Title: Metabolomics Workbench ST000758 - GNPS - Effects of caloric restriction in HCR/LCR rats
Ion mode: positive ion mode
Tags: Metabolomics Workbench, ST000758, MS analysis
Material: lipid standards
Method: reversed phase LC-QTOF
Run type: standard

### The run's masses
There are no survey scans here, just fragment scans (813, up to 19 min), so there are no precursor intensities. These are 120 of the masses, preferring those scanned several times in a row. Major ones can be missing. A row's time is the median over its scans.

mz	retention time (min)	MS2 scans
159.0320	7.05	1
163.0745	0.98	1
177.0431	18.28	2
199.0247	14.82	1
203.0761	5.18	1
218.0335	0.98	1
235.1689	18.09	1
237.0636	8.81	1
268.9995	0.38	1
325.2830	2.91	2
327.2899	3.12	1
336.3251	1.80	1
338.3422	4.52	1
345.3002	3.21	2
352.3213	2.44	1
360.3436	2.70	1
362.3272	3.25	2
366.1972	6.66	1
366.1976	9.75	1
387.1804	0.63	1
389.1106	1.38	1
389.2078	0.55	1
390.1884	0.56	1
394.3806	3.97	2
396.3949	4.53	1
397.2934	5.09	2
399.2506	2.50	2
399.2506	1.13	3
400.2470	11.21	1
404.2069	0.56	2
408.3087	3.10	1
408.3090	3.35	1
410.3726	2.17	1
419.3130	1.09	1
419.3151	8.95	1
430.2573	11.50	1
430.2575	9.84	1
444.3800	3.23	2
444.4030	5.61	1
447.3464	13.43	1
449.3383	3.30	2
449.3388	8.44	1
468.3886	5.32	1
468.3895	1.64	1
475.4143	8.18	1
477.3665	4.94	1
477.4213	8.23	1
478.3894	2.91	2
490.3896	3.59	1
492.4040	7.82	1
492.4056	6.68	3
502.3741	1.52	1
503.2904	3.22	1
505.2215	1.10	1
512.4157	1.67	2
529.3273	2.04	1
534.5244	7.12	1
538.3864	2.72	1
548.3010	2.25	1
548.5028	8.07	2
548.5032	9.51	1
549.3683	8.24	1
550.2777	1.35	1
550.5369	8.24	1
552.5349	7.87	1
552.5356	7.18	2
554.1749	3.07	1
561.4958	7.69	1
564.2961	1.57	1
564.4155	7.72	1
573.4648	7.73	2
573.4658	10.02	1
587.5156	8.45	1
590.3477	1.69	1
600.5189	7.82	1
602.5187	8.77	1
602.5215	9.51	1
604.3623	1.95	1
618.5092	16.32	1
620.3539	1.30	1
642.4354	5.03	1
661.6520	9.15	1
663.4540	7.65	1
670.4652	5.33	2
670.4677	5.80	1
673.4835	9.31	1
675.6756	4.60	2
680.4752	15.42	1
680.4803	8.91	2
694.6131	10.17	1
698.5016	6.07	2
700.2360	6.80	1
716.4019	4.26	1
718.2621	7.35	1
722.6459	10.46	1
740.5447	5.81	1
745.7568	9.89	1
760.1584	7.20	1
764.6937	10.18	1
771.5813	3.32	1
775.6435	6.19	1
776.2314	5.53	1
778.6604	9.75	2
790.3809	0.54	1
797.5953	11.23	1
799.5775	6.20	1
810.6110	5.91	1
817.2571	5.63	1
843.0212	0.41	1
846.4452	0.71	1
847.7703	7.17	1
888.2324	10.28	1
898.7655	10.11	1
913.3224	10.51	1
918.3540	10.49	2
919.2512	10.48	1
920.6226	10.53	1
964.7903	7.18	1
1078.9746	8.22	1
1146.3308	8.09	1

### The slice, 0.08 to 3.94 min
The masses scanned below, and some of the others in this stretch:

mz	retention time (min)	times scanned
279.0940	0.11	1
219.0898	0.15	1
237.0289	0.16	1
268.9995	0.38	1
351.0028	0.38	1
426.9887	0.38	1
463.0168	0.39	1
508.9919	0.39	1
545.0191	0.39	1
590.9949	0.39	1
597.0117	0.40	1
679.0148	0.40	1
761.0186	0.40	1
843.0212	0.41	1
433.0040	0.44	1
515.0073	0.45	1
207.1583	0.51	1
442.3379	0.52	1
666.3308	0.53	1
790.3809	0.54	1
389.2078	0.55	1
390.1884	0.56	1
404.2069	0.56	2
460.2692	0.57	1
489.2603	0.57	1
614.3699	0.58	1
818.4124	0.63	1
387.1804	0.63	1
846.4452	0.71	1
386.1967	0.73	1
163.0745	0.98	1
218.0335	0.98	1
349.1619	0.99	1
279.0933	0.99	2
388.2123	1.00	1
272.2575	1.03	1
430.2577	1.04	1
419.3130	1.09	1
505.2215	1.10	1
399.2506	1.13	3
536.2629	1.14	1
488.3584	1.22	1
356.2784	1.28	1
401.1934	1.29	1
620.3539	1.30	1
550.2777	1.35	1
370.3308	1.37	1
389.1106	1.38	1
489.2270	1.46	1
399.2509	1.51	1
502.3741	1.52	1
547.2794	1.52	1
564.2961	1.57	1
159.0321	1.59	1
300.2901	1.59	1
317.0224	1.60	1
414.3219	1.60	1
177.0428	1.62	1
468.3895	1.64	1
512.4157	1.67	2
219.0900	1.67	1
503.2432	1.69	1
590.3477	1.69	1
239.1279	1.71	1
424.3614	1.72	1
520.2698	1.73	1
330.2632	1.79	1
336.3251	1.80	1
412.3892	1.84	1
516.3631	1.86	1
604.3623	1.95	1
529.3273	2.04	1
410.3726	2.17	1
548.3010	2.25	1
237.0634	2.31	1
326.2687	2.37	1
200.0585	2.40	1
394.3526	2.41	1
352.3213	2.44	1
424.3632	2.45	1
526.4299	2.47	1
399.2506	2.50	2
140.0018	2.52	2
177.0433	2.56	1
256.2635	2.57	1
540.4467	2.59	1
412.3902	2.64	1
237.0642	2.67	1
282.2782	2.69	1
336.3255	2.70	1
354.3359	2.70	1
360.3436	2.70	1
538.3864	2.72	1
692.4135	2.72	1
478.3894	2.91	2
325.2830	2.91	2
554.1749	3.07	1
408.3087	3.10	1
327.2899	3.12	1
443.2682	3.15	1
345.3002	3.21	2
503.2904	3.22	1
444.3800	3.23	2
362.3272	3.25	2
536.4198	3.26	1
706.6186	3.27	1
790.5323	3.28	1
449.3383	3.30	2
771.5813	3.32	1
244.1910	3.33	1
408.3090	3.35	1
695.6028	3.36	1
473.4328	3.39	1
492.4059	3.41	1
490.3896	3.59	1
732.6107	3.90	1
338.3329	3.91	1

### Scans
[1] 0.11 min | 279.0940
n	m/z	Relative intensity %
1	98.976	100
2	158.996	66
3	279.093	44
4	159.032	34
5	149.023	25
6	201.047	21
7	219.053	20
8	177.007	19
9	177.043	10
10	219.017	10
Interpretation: Ion formula C18H16OP+; adduct and structure open. Much of the strong signal is not assigned to this ion.

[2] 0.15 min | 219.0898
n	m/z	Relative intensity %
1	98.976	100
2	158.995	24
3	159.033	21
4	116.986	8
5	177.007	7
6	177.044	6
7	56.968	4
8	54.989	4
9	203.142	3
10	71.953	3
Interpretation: Reads as metal adduct ion. Confidence 0.71.

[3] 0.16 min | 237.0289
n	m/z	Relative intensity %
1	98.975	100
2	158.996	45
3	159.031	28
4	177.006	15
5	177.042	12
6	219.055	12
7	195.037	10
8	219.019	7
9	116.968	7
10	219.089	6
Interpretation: Reads as metal adduct ion. Confidence 0.54.

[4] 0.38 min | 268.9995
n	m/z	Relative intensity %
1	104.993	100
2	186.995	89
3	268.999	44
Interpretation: Probably not a sample metabolite as such: salt cluster ion, C6H9O6Na4+. Confidence 0.97.

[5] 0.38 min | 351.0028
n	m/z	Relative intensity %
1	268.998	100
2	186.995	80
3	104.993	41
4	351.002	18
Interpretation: Probably not a sample metabolite as such: salt cluster ion, C8H12O8Na5+. Confidence 0.88.

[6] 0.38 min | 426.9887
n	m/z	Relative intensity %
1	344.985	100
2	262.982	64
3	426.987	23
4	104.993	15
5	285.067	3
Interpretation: Reads as inorganic or metal-containing ion. Confidence 0.80.

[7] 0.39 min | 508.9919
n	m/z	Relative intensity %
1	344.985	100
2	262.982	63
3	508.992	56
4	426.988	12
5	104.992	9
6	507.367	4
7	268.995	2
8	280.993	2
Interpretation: Reads as inorganic or metal-containing ion. Confidence 0.80.

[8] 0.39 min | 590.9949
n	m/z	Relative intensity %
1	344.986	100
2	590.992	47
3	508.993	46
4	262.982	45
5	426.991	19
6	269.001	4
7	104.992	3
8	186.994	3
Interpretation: Reads as inorganic or metal-containing ion. Confidence 0.80.

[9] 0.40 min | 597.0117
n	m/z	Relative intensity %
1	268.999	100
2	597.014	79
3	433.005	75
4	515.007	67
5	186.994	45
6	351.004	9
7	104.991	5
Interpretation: Probably not a sample metabolite as such: salt cluster ion, C14H21O14Na8+. Confidence 0.87.

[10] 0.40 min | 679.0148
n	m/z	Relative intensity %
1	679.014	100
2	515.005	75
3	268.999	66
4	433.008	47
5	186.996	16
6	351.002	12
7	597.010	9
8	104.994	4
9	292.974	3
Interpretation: Probably not a sample metabolite as such: salt cluster ion, C16H24O16Na9+. Confidence 0.87.

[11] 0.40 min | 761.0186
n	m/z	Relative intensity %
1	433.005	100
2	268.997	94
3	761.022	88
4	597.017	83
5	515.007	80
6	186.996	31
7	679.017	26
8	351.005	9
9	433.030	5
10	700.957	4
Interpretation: Probably not a sample metabolite as such: salt cluster ion, C18H27O18Na10+. Confidence 0.86.

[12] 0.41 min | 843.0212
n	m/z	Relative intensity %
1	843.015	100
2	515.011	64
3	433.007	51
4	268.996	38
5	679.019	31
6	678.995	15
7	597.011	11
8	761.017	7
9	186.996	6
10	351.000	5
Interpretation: Probably not a sample metabolite as such: salt cluster ion, C20H30O20Na11+. Confidence 0.83.

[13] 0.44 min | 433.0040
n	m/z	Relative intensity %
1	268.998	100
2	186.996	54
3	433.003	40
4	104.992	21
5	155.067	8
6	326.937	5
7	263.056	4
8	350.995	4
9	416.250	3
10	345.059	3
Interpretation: Probably not a sample metabolite as such: salt cluster ion, C10H15O10Na6+. Confidence 0.83.

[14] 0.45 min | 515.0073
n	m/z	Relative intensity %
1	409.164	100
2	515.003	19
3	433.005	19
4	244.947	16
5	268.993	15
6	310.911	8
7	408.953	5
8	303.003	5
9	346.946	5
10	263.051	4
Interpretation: Probably not a sample metabolite as such: salt cluster ion, C12H18O12Na7+. This scan alone may not settle the call. Confidence 0.90.

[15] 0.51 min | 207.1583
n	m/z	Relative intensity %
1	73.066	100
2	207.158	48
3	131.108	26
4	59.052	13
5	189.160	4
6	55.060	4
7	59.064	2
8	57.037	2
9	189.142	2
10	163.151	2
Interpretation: Ion formula C10H23O4+; adduct and structure open. This scan alone may not settle the call. Much of the strong signal is not assigned to this ion.

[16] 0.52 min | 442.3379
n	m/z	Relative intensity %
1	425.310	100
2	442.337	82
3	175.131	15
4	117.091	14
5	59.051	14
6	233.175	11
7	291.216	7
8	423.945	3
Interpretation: Likely PPG (7), CC(O)COC(C)COC(C)COC(C)COC(C)COC(C)COC(C)CO or a close isomer (C21H44O8, [M+NH4]+). Confidence 0.78.
Peak formulas, by exact mass: 442.337 C21H48NO8+ precursor; 425.310 C21H45O8+ (NH3 lost); 233.175 C12H25O4+; 117.091 C6H13O2+
Structure candidates for C21H44O8 [M+NH4]+, most likely first: PPG (7), CC(O)COC(C)COC(C)COC(C)COC(C)COC(C)COC(C)CO (0.41); CC(O)COCC(C)OCC(C)OCC(C)OCC(C)OCC(C)OCC(C)O (0.07); OCCCOCCCOCCCOCCCOCCCOCCCOCCCO (0.06); none of these (0.46)

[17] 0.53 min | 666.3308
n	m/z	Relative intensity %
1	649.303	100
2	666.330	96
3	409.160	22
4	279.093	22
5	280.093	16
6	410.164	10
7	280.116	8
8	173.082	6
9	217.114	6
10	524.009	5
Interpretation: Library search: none. Formula: undetermined. Mass differences fit NH3 to 649.303.

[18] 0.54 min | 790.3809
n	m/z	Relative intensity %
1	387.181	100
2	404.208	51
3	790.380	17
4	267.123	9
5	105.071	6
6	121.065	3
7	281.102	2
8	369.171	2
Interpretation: C44H56NO12+; most likely C22H26O6 as [2M+NH4]+. No structure assigned. This ion alone may not settle the call. Confidence 0.73.
Peak formulas, by exact mass: 790.380 C44H56NO12+ precursor; 404.208 C22H30NO6+; 387.181 C22H27O6+; 267.123 C14H19O5+; 105.071 C8H9+

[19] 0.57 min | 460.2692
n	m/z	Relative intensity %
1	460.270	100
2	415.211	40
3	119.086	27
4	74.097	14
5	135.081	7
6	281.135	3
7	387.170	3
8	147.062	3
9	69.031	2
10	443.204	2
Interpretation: Ion formula probably C26H38NO6+. Confidence 0.59.
Peak formulas, by exact mass: 460.270 C26H38NO6+ precursor; 415.211 C24H31O6+ (C2H7N lost); 135.081 C9H11O+; 119.086 C9H11+; 74.097 C4H12N+

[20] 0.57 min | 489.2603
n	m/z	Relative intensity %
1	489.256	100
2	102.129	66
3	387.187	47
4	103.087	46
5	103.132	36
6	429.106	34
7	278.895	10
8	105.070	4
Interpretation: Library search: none. Formula: undetermined. Small ions: 105.070 C8H9+, 103.087 C4H11N2O+.

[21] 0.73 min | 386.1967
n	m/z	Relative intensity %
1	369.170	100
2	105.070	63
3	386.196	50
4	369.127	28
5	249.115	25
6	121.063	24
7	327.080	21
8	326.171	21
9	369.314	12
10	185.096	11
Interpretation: Ion formula probably C22H28NO5+. Confidence 0.84.
Peak formulas, by exact mass: 386.196 C22H28NO5+ precursor; 369.170 C22H25O5+ (NH3 lost); 249.115 C17H15NO+•; 185.096 C13H13O+; 105.070 C8H9+

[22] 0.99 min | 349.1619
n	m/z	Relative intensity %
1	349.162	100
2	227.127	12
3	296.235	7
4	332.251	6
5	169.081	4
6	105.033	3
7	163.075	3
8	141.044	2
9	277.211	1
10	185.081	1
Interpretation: Ion formula probably C17H26NaO6+.

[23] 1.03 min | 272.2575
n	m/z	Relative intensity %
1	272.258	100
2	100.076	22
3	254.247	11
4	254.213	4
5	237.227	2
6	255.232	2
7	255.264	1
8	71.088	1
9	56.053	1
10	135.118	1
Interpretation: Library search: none. Ranked ion formulas (unconfirmed): C16H34NO2+ 0.90. Top candidate: [M+H]+ of C16H33NO2. Under C16H34NO2+: peaks explained: 255.232 C16H31O2+, 254.247 C16H32NO+, 100.076 C5H10NO+. Mass differences fit H2O to 254.247.

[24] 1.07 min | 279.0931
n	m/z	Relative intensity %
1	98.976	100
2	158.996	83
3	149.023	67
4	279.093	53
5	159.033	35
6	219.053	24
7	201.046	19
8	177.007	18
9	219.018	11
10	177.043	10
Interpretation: Ion formula C18H16OP+; adduct and structure open. Much of the strong signal is not assigned to this ion.

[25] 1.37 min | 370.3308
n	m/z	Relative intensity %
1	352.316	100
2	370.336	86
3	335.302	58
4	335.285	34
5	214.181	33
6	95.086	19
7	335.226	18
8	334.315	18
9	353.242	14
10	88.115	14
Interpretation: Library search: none. Formula: undetermined. Small ions: 95.086 C7H11+.

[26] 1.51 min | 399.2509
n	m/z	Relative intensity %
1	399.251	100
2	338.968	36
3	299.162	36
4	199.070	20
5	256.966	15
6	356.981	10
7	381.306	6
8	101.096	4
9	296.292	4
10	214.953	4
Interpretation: Ion formula C18H40O7P+; adduct and structure open.

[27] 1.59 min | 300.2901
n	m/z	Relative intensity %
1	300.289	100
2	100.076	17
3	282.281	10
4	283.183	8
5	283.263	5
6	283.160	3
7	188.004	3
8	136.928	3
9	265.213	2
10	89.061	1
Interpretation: C18H38NO2+; most likely C18H37NO2 as [M+H]+. No structure assigned.

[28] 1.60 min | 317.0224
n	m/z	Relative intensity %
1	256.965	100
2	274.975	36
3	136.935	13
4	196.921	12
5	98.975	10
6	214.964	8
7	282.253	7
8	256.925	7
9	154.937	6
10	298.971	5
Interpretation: Reads as inorganic or metal-containing ion. Confidence 0.80.

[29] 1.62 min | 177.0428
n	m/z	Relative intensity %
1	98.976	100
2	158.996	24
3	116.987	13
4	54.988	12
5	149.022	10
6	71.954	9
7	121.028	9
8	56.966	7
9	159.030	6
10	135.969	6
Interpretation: Reads as metal adduct ion. Confidence 0.84.

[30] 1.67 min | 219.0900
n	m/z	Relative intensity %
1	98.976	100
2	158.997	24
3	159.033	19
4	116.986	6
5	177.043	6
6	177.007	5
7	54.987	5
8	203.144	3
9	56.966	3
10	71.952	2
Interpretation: Reads as metal adduct ion. Confidence 0.71.

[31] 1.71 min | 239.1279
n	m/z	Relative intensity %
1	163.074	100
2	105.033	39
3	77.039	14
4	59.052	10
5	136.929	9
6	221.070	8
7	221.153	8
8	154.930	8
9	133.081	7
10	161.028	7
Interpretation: Ion formula probably C13H19O4+. The call may need more than this one scan.

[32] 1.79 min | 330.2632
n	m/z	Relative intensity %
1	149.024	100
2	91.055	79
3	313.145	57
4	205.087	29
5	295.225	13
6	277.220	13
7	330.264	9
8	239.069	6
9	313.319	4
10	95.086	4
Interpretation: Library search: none. Formula: undetermined. Mass differences fit H2O + NH3 to 295.225. Small ions: 91.055 C7H7+. Often a marker: 91.055 (benzyl or tropylium); isomers are possible.

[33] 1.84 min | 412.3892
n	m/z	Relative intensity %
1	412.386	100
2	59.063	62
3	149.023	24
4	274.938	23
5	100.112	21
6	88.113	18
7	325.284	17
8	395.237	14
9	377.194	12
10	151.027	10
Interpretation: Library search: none. Formula: undetermined. Small ions: 100.112 C6H14N+, 88.113 C5H14N+.

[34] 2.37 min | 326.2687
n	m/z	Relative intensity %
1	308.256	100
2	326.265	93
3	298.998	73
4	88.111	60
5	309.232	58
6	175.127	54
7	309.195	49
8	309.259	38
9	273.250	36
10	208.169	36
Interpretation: Ion formula C19H36NO3+; adduct and structure open. This scan alone may not settle the call.

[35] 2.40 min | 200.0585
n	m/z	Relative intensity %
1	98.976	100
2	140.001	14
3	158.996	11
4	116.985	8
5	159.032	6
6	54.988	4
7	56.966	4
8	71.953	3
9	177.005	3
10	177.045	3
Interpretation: Probably not a sample metabolite as such: calcium adduct ion, CaC7H14NO3+. Confidence 0.58.

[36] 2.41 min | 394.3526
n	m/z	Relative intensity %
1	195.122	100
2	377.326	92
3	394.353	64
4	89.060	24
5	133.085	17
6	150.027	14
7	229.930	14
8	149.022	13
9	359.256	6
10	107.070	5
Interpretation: Ion formula probably C21H48NO5+. The call may need more than this one scan. Confidence 0.56.
Peak formulas, by exact mass: 394.353 C21H48NO5+ precursor; 377.326 C21H45O5+ (NH3 lost); 195.122 C8H19O5+; 107.070 C4H11O3+

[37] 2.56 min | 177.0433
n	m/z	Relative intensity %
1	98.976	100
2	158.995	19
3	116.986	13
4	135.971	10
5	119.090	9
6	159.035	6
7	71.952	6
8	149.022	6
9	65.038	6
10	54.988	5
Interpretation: Reads as metal adduct ion. Confidence 0.84.

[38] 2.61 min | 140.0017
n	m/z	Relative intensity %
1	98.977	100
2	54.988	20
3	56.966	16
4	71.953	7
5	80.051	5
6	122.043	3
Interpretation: Reads as inorganic or metal-containing ion. Confidence 0.80.

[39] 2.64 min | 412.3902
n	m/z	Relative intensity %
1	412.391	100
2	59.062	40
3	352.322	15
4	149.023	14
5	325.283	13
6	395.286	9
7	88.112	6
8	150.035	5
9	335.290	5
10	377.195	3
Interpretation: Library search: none. Formula: undetermined. Small ions: 88.112 C5H14N+.

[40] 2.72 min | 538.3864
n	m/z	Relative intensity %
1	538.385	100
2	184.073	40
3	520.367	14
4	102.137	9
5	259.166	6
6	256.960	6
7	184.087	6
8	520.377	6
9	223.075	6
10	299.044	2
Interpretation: Tentatively the lipid LPC 19:0 (C27H56NO7P, [M+H]+). Confidence 0.59.
Peak formulas, by exact mass: 538.385 C27H57NO7P+ precursor; 520.377 C27H55NO6P+ (H2O lost); 184.073 C5H15NO4P+

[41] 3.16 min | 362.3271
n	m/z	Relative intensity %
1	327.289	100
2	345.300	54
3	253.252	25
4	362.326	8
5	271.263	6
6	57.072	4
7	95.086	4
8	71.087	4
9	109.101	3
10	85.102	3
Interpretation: Likely the lipid MG 17:0 (C20H40O4, [M+NH4]+). Confidence 0.83.
Peak formulas, by exact mass: 362.326 C20H44NO4+ precursor; 345.300 C20H41O4+ (NH3 lost); 327.289 C20H39O3+ (H2O + NH3 lost); 271.263 C17H35O2+ (C3H9NO2 lost); 253.252 C17H33O+

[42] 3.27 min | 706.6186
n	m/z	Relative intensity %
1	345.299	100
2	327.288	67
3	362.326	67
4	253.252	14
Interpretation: Comes out with scan 41, and the two masses fit one molecule, C20H40O4, as [M+NH4]+ there and [2M+NH4]+ here. Tentatively the lipid MG 17:0 (C20H40O4, [2M+NH4]+). This ion alone may not settle the call. Confidence 0.54.
Peak formulas, by exact mass: 362.326 C20H44NO4+; 345.299 C20H41O4+; 327.288 C20H39O3+; 253.252 C17H33O+

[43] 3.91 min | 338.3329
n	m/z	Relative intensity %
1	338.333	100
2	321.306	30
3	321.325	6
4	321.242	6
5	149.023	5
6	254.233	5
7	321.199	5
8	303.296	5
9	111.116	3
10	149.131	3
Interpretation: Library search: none. Formula: undetermined. Mass differences fit NH3 to 321.306, H2O + NH3 to 303.296. Small ions: 111.116 C8H15+.

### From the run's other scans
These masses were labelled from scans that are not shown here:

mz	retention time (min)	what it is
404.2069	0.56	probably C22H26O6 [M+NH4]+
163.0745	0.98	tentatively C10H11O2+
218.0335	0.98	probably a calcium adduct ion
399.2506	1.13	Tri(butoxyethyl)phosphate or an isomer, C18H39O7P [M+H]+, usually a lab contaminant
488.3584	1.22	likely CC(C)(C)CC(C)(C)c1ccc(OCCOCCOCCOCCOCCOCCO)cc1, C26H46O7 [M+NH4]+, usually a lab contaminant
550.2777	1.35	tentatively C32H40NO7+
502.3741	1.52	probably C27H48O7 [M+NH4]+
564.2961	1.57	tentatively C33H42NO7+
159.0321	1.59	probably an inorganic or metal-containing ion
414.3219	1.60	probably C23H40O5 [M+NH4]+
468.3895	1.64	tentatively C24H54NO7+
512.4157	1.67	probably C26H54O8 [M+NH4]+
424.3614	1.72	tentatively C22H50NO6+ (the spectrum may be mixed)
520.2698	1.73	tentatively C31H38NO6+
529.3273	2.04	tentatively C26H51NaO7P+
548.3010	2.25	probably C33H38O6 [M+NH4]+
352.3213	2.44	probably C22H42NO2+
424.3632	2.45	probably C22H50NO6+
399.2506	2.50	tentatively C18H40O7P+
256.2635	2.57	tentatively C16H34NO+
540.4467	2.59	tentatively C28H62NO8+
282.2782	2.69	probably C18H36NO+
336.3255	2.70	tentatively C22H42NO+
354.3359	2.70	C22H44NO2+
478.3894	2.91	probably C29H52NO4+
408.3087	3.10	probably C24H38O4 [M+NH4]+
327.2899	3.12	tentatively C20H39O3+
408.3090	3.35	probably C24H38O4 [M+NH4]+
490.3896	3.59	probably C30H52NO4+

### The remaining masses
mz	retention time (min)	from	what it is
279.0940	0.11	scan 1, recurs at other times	probably C18H16OP+ (the spectrum may be mixed) (perhaps background, or a peak's tail)
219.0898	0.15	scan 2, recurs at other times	probably a metal adduct ion (perhaps background, or a peak's tail)
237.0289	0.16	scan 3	probably a metal adduct ion
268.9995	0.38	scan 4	probably a salt cluster ion
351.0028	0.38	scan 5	probably a salt cluster ion
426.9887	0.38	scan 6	probably an inorganic or metal-containing ion
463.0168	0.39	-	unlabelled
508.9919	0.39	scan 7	probably an inorganic or metal-containing ion
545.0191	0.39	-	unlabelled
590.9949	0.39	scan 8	probably an inorganic or metal-containing ion
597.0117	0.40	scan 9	probably a salt cluster ion
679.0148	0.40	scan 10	probably a salt cluster ion
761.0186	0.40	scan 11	probably a salt cluster ion
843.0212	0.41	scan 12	probably a salt cluster ion
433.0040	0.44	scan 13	probably a salt cluster ion
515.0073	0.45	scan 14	probably a salt cluster ion
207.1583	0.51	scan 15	probably C10H23O4+ (the spectrum may be mixed)
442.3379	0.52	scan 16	likely PPG (7) or an isomer, C21H44O8 [M+NH4]+, usually a lab contaminant
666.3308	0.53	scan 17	unlabelled
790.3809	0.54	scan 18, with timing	probably [2M+NH4]+ of the molecule that gives 404.2069 (C22H26O6)
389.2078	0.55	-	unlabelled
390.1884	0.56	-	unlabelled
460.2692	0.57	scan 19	tentatively C26H38NO6+
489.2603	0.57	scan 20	unlabelled
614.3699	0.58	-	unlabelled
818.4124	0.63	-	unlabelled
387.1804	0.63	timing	probably [M+H]+ of the molecule that gives 404.2069 (C22H26O6)
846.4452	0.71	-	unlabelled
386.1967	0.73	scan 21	tentatively C22H28NO5+
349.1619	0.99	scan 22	tentatively C17H26NaO6+
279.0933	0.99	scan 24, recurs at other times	probably C18H16OP+ (the spectrum may be mixed) (perhaps background, or a peak's tail)
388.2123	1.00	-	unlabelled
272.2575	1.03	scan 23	unlabelled
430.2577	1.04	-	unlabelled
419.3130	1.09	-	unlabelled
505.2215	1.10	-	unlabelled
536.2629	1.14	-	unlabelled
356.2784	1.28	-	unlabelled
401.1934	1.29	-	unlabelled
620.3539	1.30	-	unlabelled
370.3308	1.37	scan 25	unlabelled
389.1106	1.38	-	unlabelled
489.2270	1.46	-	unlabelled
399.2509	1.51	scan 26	probably C18H40O7P+
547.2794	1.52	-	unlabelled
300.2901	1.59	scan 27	probably C18H37NO2 [M+H]+
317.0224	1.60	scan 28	probably an inorganic or metal-containing ion
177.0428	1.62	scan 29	probably a metal adduct ion
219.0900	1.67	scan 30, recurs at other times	probably a metal adduct ion (perhaps background, or a peak's tail)
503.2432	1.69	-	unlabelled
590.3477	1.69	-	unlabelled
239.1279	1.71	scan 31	tentatively C13H19O4+
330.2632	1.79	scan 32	unlabelled
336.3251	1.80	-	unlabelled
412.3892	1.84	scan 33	unlabelled
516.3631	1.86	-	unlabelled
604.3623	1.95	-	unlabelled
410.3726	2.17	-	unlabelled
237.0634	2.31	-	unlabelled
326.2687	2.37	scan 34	probably C19H36NO3+
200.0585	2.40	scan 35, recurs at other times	probably a calcium adduct ion (perhaps background, or a peak's tail)
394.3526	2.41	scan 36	tentatively C21H48NO5+
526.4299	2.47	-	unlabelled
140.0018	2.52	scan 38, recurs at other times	probably an inorganic or metal-containing ion (perhaps background, or a peak's tail)
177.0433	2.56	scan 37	probably a metal adduct ion
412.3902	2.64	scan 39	unlabelled
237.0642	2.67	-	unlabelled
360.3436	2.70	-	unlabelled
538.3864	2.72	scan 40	tentatively LPC 19:0, C27H56NO7P [M+H]+
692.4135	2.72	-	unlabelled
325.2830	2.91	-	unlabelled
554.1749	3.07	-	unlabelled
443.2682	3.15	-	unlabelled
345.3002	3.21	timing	probably [M+H]+ of the molecule that gives 362.3272 (likely MG 17:0)
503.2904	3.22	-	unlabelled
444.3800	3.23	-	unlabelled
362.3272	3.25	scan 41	likely MG 17:0, C20H40O4 [M+NH4]+
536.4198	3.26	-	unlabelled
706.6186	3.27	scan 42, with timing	probably [2M+NH4]+ of the molecule that gives 362.3272 (likely MG 17:0)
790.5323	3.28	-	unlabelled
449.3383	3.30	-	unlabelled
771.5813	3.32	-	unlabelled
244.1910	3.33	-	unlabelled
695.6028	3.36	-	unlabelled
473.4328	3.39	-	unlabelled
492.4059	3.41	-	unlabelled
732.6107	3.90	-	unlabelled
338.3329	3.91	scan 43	unlabelled

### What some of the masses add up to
- At 0.56 min, 3 masses probably come from one molecule, C22H26O6: 404.2069 [M+NH4]+, 387.1804 [M+H]+ and 790.3809 [2M+NH4]+.
- At 3.25 min, 3 masses probably come from one molecule, likely MG 17:0 (C20H40O4): 362.3272 [M+NH4]+, 345.3002 [M+H]+ and 706.6186 [2M+NH4]+.